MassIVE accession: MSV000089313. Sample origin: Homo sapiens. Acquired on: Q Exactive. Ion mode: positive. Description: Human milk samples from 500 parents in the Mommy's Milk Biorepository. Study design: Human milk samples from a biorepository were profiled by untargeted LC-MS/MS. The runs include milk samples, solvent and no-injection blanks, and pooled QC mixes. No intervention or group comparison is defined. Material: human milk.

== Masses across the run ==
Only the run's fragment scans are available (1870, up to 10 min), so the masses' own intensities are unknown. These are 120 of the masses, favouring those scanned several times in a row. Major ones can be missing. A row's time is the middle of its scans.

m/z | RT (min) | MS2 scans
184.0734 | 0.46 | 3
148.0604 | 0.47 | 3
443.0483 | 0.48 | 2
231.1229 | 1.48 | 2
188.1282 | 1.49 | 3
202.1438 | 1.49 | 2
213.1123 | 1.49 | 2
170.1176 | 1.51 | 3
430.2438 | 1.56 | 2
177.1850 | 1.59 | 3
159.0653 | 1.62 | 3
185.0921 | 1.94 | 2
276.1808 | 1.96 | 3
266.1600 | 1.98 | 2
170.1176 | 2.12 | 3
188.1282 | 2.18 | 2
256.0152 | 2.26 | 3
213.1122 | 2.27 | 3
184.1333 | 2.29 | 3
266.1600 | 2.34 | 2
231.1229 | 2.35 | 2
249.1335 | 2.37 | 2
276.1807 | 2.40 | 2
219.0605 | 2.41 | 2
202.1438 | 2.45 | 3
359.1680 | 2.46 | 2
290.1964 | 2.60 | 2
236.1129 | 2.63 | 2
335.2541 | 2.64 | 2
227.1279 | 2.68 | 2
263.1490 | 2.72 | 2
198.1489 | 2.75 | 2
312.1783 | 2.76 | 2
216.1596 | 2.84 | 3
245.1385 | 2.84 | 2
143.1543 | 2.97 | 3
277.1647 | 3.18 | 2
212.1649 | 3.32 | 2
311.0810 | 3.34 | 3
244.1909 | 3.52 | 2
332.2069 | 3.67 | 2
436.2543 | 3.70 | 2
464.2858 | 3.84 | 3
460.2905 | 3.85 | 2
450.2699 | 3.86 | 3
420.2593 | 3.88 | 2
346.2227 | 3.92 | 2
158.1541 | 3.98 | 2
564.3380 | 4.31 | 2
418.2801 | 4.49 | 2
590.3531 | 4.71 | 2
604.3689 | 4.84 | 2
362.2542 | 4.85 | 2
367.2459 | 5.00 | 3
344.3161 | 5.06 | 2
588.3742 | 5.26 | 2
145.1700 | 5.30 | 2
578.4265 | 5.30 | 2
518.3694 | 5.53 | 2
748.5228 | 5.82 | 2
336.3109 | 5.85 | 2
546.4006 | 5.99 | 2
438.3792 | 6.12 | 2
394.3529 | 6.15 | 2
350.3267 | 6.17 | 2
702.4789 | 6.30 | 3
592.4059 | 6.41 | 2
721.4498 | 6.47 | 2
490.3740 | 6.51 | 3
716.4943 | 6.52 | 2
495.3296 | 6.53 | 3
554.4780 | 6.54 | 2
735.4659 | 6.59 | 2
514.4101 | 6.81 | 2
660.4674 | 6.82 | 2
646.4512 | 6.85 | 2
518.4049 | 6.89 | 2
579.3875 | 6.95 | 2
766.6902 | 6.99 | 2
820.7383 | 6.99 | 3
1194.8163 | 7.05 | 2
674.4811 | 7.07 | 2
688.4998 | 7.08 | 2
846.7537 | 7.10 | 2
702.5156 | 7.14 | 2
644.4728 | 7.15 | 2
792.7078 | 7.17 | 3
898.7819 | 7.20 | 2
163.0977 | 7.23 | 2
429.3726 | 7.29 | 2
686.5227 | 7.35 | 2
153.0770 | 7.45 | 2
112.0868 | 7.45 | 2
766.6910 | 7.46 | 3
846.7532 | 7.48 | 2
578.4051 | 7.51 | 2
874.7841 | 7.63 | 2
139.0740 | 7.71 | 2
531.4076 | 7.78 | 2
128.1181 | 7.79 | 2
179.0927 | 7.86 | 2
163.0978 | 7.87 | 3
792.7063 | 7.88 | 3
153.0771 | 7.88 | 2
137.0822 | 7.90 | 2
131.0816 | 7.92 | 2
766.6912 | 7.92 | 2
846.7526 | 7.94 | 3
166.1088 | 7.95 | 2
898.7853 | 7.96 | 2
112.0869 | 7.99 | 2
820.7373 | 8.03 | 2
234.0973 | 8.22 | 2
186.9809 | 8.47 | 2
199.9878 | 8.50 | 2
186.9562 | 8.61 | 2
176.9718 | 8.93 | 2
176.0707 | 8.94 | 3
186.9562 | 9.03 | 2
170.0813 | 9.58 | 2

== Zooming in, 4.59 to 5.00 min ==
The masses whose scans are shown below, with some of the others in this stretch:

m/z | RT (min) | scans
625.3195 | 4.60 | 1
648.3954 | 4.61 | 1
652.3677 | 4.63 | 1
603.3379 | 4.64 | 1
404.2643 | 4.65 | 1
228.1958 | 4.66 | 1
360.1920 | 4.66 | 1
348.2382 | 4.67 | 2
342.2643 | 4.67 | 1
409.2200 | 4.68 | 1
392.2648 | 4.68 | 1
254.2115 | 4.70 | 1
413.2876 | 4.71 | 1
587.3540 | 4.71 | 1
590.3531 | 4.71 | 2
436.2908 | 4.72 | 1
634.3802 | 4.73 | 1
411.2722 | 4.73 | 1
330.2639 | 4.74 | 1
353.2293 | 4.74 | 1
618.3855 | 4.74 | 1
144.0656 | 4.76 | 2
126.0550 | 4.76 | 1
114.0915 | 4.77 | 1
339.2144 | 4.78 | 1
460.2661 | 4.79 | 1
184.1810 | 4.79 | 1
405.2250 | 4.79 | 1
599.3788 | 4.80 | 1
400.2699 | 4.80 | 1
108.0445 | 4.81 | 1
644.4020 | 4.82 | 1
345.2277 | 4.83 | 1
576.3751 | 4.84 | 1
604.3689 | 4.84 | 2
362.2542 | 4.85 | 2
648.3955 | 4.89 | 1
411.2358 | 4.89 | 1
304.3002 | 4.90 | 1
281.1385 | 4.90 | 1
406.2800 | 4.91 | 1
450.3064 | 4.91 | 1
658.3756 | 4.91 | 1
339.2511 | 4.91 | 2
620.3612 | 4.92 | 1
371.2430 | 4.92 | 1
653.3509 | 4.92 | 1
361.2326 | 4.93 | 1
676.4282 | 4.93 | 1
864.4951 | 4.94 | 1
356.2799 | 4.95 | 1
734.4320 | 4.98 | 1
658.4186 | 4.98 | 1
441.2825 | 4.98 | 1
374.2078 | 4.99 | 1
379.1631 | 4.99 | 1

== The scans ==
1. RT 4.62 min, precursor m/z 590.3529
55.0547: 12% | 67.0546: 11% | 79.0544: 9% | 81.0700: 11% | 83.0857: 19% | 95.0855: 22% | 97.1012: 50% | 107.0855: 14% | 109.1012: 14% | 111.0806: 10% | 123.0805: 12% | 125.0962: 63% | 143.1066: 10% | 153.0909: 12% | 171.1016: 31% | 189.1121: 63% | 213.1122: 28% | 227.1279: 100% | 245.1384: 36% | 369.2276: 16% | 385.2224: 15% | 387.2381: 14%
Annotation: Candidate ion formulas, none certain: C29H52NO11+ 0.68. If C29H52NO11+: peaks explained: 387.2381 C20H35O7+, 385.2224 C20H33O7+, 369.2276 C20H33O6+, 245.1384 C12H21O5+, 227.1279 C12H19O4+, 213.1122 C11H17O4+, 189.1121 C9H17O4+, 171.1016 C9H15O3+, 153.0909 C9H13O2+, 143.1066 C8H15O2+, 125.0962 C8H13O+, 123.0805 C8H11O+, 111.0806 C7H11O+, 109.1012 C8H13+, 107.0855 C8H11+, 97.1012 C7H13+, 95.0855 C7H11+, 83.0857 C6H11+, 81.0700 C6H9+, 79.0544 C6H7+, 67.0546 C5H7+, 55.0547 C4H7+. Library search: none.

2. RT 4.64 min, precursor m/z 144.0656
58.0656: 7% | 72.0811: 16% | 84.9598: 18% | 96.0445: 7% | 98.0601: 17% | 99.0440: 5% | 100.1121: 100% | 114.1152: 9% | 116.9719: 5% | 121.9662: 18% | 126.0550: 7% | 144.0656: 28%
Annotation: Composition C6H10NO3+; not identified further. This ion alone may not settle the call. Much of the strong signal is not assigned to this ion.

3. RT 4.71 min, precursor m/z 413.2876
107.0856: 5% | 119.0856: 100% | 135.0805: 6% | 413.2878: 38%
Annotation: Tentative composition C21H42NaO6+. This ion alone may not settle the call.
Peaks:
413.2878 C21H42NaO6+ (precursor)
135.0805 C9H11O+
119.0856 C9H11+
107.0856 C8H11+

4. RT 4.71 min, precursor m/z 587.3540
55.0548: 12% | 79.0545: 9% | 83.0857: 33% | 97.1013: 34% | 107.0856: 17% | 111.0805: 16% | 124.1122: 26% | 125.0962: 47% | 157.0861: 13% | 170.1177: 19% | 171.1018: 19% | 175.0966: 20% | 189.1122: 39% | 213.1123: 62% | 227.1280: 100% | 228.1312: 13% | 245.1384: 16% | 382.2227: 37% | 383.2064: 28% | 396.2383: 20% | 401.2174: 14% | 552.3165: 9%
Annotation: Candidate ion formulas, none certain: C29H51N2O10+ 0.71. If C29H51N2O10+: assigned product ions: 552.3165 C29H46NO9+, 401.2174 C20H33O8+, 396.2383 C21H34NO6+, 383.2064 C20H31O7+, 382.2227 C20H32NO6+, 245.1384 C12H21O5+, 227.1280 C12H19O4+, 213.1123 C11H17O4+, 189.1122 C9H17O4+, 175.0966 C8H15O4+, 171.1018 C9H15O3+, 170.1177 C9H16NO2+, 157.0861 C8H13O3+, 125.0962 C8H13O+, 124.1122 C8H14N+, 111.0805 C7H11O+, 107.0856 C8H11+, 97.1013 C7H13+, 83.0857 C6H11+, 79.0545 C6H7+, 55.0548 C4H7+. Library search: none.

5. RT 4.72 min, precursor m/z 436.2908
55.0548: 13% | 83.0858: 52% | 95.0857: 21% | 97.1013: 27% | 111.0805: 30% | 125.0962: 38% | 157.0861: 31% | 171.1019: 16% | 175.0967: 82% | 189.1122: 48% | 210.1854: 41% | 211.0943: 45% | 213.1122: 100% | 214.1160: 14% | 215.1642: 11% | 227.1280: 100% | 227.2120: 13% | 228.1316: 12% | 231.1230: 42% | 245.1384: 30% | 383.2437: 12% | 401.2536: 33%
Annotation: Neutral losses: H2O + NH3 to 401.2536. Candidate ion formulas, none certain: C21H42NO8+ 0.75. If C21H42NO8+: fragments: 401.2536 C21H37O7+, 383.2437 C21H35O6+, 245.1384 C12H21O5+, 231.1230 C11H19O5+, 227.1280 C12H19O4+, 215.1642 C12H23O3+, 213.1122 C11H17O4+, 210.1854 C13H24NO+, 189.1122 C9H17O4+, 175.0967 C8H15O4+, 171.1019 C9H15O3+, 157.0861 C8H13O3+, 125.0962 C8H13O+, 111.0805 C7H11O+, 97.1013 C7H13+, 95.0857 C7H11+, 83.0858 C6H11+, 55.0548 C4H7+. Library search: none.

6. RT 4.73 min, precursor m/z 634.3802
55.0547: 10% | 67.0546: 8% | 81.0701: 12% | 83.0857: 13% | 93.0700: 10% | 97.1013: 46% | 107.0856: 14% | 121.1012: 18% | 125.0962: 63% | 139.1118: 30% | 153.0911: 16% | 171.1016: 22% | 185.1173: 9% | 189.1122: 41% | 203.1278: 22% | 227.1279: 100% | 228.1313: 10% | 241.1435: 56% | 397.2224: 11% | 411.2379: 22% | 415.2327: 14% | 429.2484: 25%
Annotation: Tentative composition C31H56NO12+.
Peaks:
429.2484 C22H37O8+
415.2327 C21H35O8+
411.2379 C22H35O7+
397.2224 C21H33O7+
241.1435 C13H21O4+
227.1279 C12H19O4+
203.1278 C10H19O4+
189.1122 C9H17O4+
185.1173 C10H17O3+
171.1016 C9H15O3+
153.0911 C9H13O2+
139.1118 C9H15O+
125.0962 C8H13O+
121.1012 C9H13+
107.0856 C8H11+
97.1013 C7H13+
93.0700 C7H9+
83.0857 C6H11+
81.0701 C6H9+
67.0546 C5H7+
55.0547 C4H7+

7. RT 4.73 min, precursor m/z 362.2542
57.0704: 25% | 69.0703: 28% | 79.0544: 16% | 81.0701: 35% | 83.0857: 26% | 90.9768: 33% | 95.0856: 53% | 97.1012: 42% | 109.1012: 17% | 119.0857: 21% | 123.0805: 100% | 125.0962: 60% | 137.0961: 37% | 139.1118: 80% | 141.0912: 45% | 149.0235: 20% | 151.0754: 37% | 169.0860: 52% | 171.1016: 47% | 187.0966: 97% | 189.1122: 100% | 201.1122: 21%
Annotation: Ion C18H36NO6+, likely [M+NH4]+ of C18H32O6; structure open.
Peaks:
201.1122 C10H17O4+ loss of C8H19NO2
189.1122 C9H17O4+ loss of C9H19NO2
187.0966 C9H15O4+ loss of C9H21NO2
171.1016 C9H15O3+ loss of C9H21NO3
169.0860 C9H13O3+
151.0754 C9H11O2+
149.0235 C8H5O3+
141.0912 C8H13O2+
139.1118 C9H15O+
137.0961 C9H13O+
125.0962 C8H13O+
123.0805 C8H11O+
119.0857 C9H11+
109.1012 C8H13+
97.1012 C7H13+
95.0856 C7H11+
83.0857 C6H11+
81.0701 C6H9+
79.0544 C6H7+
69.0703 C5H9+
57.0704 C4H9+

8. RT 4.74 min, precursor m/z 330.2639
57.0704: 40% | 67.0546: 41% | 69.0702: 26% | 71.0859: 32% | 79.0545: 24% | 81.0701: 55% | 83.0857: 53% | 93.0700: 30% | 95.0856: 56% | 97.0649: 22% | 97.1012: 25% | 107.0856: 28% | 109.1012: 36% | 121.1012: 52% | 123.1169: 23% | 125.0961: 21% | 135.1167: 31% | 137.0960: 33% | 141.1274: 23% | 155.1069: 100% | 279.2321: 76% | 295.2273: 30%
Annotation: Composition C18H36NO4+; not identified further.
Peaks:
295.2273 C18H31O3+ loss of H2O + NH3
155.1069 C9H15O2+ loss of C9H21NO2
141.1274 C9H17O+ loss of C9H19NO3
137.0960 C9H13O+
135.1167 C10H15+
125.0961 C8H13O+
123.1169 C9H15+
121.1012 C9H13+
109.1012 C8H13+
107.0856 C8H11+
97.1012 C7H13+
97.0649 C6H9O+
95.0856 C7H11+
93.0700 C7H9+
83.0857 C6H11+
81.0701 C6H9+
79.0545 C6H7+
71.0859 C5H11+
69.0702 C5H9+
67.0546 C5H7+
57.0704 C4H9+

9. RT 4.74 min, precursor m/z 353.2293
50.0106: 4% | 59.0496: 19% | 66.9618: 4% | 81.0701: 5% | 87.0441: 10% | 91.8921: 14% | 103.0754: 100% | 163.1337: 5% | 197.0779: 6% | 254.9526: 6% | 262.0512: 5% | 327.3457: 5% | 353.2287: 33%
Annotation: Low-mass fragments fit 103.0754 C5H11O2+, 87.0441 C4H7O2+, 59.0496 C3H7O+. Formula: undetermined. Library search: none.

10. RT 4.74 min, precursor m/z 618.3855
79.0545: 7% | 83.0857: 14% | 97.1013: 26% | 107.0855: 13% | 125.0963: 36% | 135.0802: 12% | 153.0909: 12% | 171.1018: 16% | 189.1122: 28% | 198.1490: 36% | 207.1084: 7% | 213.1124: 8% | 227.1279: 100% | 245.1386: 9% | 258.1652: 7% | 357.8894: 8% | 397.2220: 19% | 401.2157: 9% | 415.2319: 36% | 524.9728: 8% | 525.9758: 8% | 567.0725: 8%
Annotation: Candidate ion formulas, none certain: C31H56NO11+ 0.55. If C31H56NO11+: peaks explained: 415.2319 C21H35O8+, 397.2220 C21H33O7+, 245.1386 C12H21O5+, 227.1279 C12H19O4+, 213.1124 C11H17O4+, 198.1490 C11H20NO2+, 189.1122 C9H17O4+, 171.1018 C9H15O3+, 153.0909 C9H13O2+, 135.0802 C9H11O+, 125.0963 C8H13O+, 107.0855 C8H11+, 97.1013 C7H13+, 83.0857 C6H11+, 79.0545 C6H7+. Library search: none.

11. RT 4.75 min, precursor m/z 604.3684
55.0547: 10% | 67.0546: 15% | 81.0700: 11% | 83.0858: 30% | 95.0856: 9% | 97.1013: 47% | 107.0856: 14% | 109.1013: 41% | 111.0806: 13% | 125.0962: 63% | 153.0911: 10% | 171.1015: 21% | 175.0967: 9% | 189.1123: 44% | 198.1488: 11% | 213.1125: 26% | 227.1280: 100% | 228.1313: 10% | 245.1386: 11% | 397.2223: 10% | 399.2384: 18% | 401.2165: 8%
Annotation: Ion C30H54NO11+, likely [M+NH4]+ of C30H50O11; structure open.
Peaks:
401.2165 C20H33O8+
399.2384 C21H35O7+
397.2223 C21H33O7+
245.1386 C12H21O5+
227.1280 C12H19O4+
213.1125 C11H17O4+
198.1488 C11H20NO2+
189.1123 C9H17O4+
175.0967 C8H15O4+
171.1015 C9H15O3+
153.0911 C9H13O2+
125.0962 C8H13O+
111.0806 C7H11O+
109.1013 C8H13+
107.0856 C8H11+
97.1013 C7H13+
95.0856 C7H11+
83.0858 C6H11+
81.0700 C6H9+
67.0546 C5H7+
55.0547 C4H7+

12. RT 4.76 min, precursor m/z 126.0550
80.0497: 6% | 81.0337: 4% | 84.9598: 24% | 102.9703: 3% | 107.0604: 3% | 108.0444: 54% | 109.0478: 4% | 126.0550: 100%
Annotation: Ion C6H8NO2+, likely [M+H]+ of C6H7NO2; structure open. Class: Phenols.
Candidates for C6H7NO2 [M+H]+, with the chance of each:
4-aminobenzene-1,3-diol, Nc1ccc(O)cc1O: 11%
4-Aminocatechol, Nc1ccc(O)c(O)c1: 11%
3-aminobenzene-1,2-diol, Nc1cccc(O)c1O: 7%
2-aminobenzene-1,3-diol, Nc1c(O)cccc1O: 5%
aminohydroquinone, Nc1cc(O)ccc1O: 4%
something else: 62%
Peaks:
126.0550 C6H8NO2+ (precursor)
108.0444 C6H6NO+ loss of H2O
81.0337 C5H5O+ loss of CH3NO
80.0497 C5H6N+ loss of CH2O2

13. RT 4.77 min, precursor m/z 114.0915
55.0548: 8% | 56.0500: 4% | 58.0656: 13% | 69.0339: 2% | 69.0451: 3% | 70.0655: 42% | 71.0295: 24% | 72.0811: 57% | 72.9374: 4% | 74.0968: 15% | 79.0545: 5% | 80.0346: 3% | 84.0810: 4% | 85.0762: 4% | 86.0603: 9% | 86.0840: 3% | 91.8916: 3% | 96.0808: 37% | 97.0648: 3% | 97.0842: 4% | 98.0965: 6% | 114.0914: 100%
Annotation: Composition C6H12NO+; not identified further.
Peaks:
114.0914 C6H12NO+ (precursor)
97.0648 C6H9O+ loss of NH3
96.0808 C6H10N+ loss of H2O
86.0603 C4H8NO+ loss of C2H4
84.0810 C5H10N+ loss of CH2O
79.0545 C6H7+ loss of H2O + NH3
72.0811 C4H10N+ loss of C2H2O
70.0655 C4H8N+ loss of C2H4O
69.0339 C4H5O+ loss of C2H7N
58.0656 C3H8N+ loss of C3H4O
56.0500 C3H6N+ loss of C3H6O
55.0548 C4H7+ loss of C2H5NO

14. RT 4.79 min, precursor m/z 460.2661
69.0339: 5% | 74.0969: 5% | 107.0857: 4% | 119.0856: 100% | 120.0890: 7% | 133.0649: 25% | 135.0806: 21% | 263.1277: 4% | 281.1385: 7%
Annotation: Low-mass fragments fit 135.0806 C9H11O+, 119.0856 C9H11+, 69.0339 C4H5O+. Formula: undetermined. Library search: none.

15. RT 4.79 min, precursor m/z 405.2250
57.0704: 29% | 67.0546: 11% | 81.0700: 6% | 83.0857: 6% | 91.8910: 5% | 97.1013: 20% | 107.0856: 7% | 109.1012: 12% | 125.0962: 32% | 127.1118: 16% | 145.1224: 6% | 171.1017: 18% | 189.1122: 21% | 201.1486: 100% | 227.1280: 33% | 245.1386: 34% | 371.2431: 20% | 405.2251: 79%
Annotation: Ion C21H34NaO6+, likely [M+Na]+ of C21H34O6; structure open. This ion alone may not settle the call.
Peaks:
405.2251 C21H34NaO6+ (precursor)
245.1386 C12H21O5+ loss of C9H13NaO
227.1280 C12H19O4+ loss of C9H15NaO2
201.1486 C11H21O3+
189.1122 C9H17O4+
171.1017 C9H15O3+
145.1224 C8H17O2+
127.1118 C8H15O+
125.0962 C8H13O+
109.1012 C8H13+
107.0856 C8H11+
97.1013 C7H13+
83.0857 C6H11+
81.0700 C6H9+
67.0546 C5H7+
57.0704 C4H9+

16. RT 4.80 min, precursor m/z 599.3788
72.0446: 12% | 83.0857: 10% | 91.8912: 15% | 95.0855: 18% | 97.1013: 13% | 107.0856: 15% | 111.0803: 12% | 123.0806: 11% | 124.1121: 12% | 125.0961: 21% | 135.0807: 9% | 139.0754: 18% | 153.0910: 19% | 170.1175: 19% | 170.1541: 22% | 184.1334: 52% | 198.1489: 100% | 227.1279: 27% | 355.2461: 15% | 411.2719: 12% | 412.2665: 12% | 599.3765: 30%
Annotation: Low-mass fragments fit 170.1541 C10H20NO+, 170.1175 C9H16NO2+, 135.0807 C9H11O+, 125.0961 C8H13O+, 124.1121 C8H14N+, 123.0806 C8H11O+, 111.0803 C7H11O+, 107.0856 C8H11+, 97.1013 C7H13+, 95.0855 C7H11+, 83.0857 C6H11+, 72.0446 C3H6NO+. Formula: undetermined. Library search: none.

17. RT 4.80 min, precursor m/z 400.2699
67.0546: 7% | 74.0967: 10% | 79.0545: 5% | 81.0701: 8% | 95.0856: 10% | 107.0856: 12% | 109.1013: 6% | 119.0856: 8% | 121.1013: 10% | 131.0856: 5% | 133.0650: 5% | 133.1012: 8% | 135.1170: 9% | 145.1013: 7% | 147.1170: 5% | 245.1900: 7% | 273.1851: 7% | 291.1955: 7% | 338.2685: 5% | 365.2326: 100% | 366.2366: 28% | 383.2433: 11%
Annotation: Appears at about the same time as scan 15, and the two masses fit one molecule, C21H34O6, as [M+Na]+ there and [M+NH4]+ here. The ion is then C21H38NO6+.
Peaks:
383.2433 C21H35O6+ loss of NH3
365.2326 C21H33O5+ loss of H2O + NH3
338.2685 C20H36NO3+ loss of CH2O3
291.1955 C18H27O3+
273.1851 C18H25O2+
147.1170 C11H15+
145.1013 C11H13+
135.1170 C10H15+
133.1012 C10H13+
133.0650 C9H9O+
131.0856 C10H11+
121.1013 C9H13+
119.0856 C9H11+
109.1013 C8H13+
107.0856 C8H11+
95.0856 C7H11+
81.0701 C6H9+
79.0545 C6H7+
67.0546 C5H7+

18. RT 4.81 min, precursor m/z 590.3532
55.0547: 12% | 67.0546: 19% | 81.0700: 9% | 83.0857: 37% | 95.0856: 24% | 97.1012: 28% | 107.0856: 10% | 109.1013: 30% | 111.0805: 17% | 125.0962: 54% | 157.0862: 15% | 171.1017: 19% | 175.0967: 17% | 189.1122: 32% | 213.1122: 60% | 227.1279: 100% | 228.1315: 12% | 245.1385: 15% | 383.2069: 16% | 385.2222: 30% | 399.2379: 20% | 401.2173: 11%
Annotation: Candidate ion formulas, none certain: C29H52NO11+ 0.79. If C29H52NO11+: fragments: 401.2173 C20H33O8+, 399.2379 C21H35O7+, 385.2222 C20H33O7+, 383.2069 C20H31O7+, 245.1385 C12H21O5+, 227.1279 C12H19O4+, 213.1122 C11H17O4+, 189.1122 C9H17O4+, 175.0967 C8H15O4+, 171.1017 C9H15O3+, 157.0862 C8H13O3+, 125.0962 C8H13O+, 111.0805 C7H11O+, 109.1013 C8H13+, 107.0856 C8H11+, 97.1012 C7H13+, 95.0856 C7H11+, 83.0857 C6H11+, 81.0700 C6H9+, 67.0546 C5H7+, 55.0547 C4H7+. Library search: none.

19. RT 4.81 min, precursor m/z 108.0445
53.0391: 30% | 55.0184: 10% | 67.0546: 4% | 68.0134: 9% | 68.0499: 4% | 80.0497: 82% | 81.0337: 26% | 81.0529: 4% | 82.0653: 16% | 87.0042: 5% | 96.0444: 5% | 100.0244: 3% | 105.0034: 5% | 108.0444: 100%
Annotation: Composition C6H6NO+; not identified further.
Candidates, with the chance of each:
3-amino-4-hydroxycyclohexa-2,5-dien-1-one, NC1=CC(=O)C=CC1O as [M+H-H2O]+: 9%
Pyridine-3-carbaldehyde, O=Cc1cccnc1 as [M+H]+: 5%
something else: 86%
Peaks:
108.0444 C6H6NO+ (precursor)
81.0337 C5H5O+ loss of HCN
80.0497 C5H6N+ loss of CO
68.0134 C3H2NO+ loss of C3H4
55.0184 C3H3O+ loss of C3H3N
53.0391 C4H5+ loss of C2HNO

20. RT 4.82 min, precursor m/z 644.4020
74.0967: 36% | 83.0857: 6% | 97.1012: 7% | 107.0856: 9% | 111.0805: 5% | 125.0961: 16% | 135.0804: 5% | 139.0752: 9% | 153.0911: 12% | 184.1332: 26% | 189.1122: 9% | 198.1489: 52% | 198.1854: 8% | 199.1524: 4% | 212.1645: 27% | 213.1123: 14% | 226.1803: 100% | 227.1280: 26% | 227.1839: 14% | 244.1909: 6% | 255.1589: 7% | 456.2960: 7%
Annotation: Low-mass fragments fit 153.0911 C9H13O2+, 135.0804 C9H11O+, 125.0961 C8H13O+, 111.0805 C7H11O+, 107.0856 C8H11+, 97.1012 C7H13+, 83.0857 C6H11+, 74.0967 C4H12N+. Candidate ion formulas, none certain: C33H58NO11+ 0.34. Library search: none.

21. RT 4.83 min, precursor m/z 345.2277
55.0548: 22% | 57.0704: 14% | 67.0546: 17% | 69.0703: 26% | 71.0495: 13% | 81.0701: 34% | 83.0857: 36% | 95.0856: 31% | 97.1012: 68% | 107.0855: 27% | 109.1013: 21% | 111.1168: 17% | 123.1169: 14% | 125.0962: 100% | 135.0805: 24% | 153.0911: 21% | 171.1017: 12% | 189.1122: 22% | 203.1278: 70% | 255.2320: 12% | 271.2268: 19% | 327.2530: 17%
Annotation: Appears at about the same time as scan 7, and the two masses fit one molecule, C18H32O6, as [M+NH4]+ there and [M+H]+ here. The ion is then C18H33O6+.
Peaks:
271.2268 C16H31O3+ loss of C2H2O3
255.2320 C16H31O2+ loss of C2H2O4
203.1278 C10H19O4+ loss of C8H14O2
189.1122 C9H17O4+ loss of C9H16O2
171.1017 C9H15O3+ loss of C9H18O3
153.0911 C9H13O2+ loss of C9H20O4
135.0805 C9H11O+
125.0962 C8H13O+
123.1169 C9H15+
111.1168 C8H15+
109.1013 C8H13+
107.0855 C8H11+
97.1012 C7H13+
95.0856 C7H11+
83.0857 C6H11+
81.0701 C6H9+
71.0495 C4H7O+
69.0703 C5H9+
67.0546 C5H7+
57.0704 C4H9+
55.0548 C4H7+

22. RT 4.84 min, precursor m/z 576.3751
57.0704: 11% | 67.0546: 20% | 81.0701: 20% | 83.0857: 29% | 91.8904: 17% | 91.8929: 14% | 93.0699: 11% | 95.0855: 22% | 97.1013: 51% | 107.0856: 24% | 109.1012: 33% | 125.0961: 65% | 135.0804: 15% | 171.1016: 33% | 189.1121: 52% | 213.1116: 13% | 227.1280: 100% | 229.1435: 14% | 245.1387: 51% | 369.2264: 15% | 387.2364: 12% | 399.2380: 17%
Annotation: Ion C29H54NO10+, likely [M+NH4]+ of C29H50O10; structure open.
Peaks:
399.2380 C21H35O7+ loss of C8H19NO3
369.2264 C20H33O6+
245.1387 C12H21O5+
229.1435 C12H21O4+
227.1280 C12H19O4+
213.1116 C11H17O4+
189.1121 C9H17O4+
171.1016 C9H15O3+
135.0804 C9H11O+
125.0961 C8H13O+
109.1012 C8H13+
107.0856 C8H11+
97.1013 C7H13+
95.0855 C7H11+
93.0699 C7H9+
83.0857 C6H11+
81.0701 C6H9+
67.0546 C5H7+
57.0704 C4H9+

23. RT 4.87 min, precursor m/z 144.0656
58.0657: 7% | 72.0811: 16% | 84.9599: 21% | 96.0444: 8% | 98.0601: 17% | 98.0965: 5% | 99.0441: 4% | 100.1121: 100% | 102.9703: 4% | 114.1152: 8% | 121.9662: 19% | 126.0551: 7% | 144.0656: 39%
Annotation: Composition C6H10NO3+; not identified further. This ion alone may not settle the call. Much of the strong signal is not assigned to this ion.

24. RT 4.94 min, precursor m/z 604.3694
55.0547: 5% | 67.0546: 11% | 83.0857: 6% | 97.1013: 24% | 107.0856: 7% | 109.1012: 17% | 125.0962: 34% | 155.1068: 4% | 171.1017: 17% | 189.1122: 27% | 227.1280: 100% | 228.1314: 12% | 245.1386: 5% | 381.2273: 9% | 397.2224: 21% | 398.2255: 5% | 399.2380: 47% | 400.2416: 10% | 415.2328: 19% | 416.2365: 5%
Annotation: Tentative composition C30H54NO11+.
Peaks:
415.2328 C21H35O8+ loss of C9H19NO3
399.2380 C21H35O7+
397.2224 C21H33O7+
381.2273 C21H33O6+
245.1386 C12H21O5+
227.1280 C12H19O4+
189.1122 C9H17O4+
171.1017 C9H15O3+
155.1068 C9H15O2+
125.0962 C8H13O+
109.1012 C8H13+
107.0856 C8H11+
97.1013 C7H13+
83.0857 C6H11+
67.0546 C5H7+
55.0547 C4H7+

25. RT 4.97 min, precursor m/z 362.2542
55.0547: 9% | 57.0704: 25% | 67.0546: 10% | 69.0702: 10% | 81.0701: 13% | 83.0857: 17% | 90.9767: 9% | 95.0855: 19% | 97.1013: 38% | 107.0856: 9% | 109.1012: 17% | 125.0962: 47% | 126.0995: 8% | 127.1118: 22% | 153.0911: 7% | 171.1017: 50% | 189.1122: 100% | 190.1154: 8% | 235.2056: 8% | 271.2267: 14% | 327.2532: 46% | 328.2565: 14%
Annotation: Candidate ion formulas, none certain: C18H36NO6+ 0.61. If C18H36NO6+: fragments: 271.2267 C16H31O3+, 235.2056 C16H27O+, 189.1122 C9H17O4+, 171.1017 C9H15O3+, 153.0911 C9H13O2+, 127.1118 C8H15O+, 125.0962 C8H13O+, 109.1012 C8H13+, 107.0856 C8H11+, 97.1013 C7H13+, 95.0855 C7H11+, 83.0857 C6H11+, 81.0701 C6H9+, 69.0702 C5H9+, 67.0546 C5H7+, 57.0704 C4H9+, 55.0547 C4H7+. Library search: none.

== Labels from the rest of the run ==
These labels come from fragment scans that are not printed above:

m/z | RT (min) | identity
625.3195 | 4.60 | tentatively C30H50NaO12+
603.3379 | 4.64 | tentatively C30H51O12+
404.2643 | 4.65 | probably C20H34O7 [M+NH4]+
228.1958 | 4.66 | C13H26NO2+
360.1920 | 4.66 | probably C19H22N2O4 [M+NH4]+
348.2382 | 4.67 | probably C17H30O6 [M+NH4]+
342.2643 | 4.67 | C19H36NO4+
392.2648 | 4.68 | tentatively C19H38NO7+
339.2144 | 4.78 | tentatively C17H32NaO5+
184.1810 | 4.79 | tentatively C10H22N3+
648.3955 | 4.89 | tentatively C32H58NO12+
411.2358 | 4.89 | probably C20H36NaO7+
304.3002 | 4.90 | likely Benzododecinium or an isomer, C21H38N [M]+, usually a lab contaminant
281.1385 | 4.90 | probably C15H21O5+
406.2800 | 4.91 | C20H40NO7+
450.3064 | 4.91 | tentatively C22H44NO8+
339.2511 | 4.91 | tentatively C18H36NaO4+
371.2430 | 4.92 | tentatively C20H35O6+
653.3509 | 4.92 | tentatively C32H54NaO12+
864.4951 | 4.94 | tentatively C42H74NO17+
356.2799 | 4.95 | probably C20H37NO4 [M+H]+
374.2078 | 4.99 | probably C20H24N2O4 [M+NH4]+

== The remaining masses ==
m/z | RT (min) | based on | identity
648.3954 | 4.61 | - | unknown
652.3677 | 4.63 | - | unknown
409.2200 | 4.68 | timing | probably [M+Na]+ of the molecule that gives 404.2643 (C20H34O7)
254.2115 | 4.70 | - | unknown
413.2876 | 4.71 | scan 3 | tentatively C21H42NaO6+
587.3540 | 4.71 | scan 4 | unknown
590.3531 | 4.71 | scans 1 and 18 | unknown
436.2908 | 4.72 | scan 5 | unknown
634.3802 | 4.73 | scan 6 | tentatively C31H56NO12+
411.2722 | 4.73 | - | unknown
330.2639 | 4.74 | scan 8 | C18H36NO4+
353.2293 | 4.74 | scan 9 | unknown
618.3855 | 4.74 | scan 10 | unknown
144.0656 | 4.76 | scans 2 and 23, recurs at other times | probably C6H10NO3+ (the spectrum may be mixed) (perhaps background, or a peak's tail)
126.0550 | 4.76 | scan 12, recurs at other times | probably C6H7NO2 [M+H]+ (perhaps background, or a peak's tail)
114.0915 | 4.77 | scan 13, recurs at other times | C6H12NO+ (perhaps background, or a peak's tail)
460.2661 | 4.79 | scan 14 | unknown
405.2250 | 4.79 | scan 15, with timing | probably [M+Na]+ of the molecule that gives 400.2699 (C21H34O6)
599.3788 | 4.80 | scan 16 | unknown
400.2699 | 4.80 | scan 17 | probably C21H34O6 [M+NH4]+
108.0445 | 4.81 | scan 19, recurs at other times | C6H6NO+ (perhaps background, or a peak's tail)
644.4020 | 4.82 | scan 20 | unknown
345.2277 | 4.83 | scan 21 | probably C18H32O6 [M+H]+
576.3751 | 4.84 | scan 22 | probably C29H50O10 [M+NH4]+
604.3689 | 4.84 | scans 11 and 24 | probably C30H50O11 [M+NH4]+
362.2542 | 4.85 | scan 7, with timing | probably [M+NH4]+ of the molecule that gives 345.2277 (C18H32O6)
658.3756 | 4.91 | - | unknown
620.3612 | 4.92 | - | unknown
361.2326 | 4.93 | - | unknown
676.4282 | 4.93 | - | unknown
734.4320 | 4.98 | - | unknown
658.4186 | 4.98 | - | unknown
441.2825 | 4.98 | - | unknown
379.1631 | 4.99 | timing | probably [M+Na]+ of the molecule that gives 374.2078 (C20H24N2O4)

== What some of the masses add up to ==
- At 4.65 min, 2 masses probably come from one molecule, C20H34O7: 404.2643 [M+NH4]+ and 409.2200 [M+Na]+.
- At 4.80 min, 2 masses probably come from one molecule, C21H34O6: 400.2699 [M+NH4]+ and 405.2250 [M+Na]+.
- At 4.83 min, 2 masses probably come from one molecule, C18H32O6: 345.2277 [M+H]+ and 362.2542 [M+NH4]+.
- At 4.99 min, 2 masses probably come from one molecule, C20H24N2O4: 374.2078 [M+NH4]+ and 379.1631 [M+Na]+.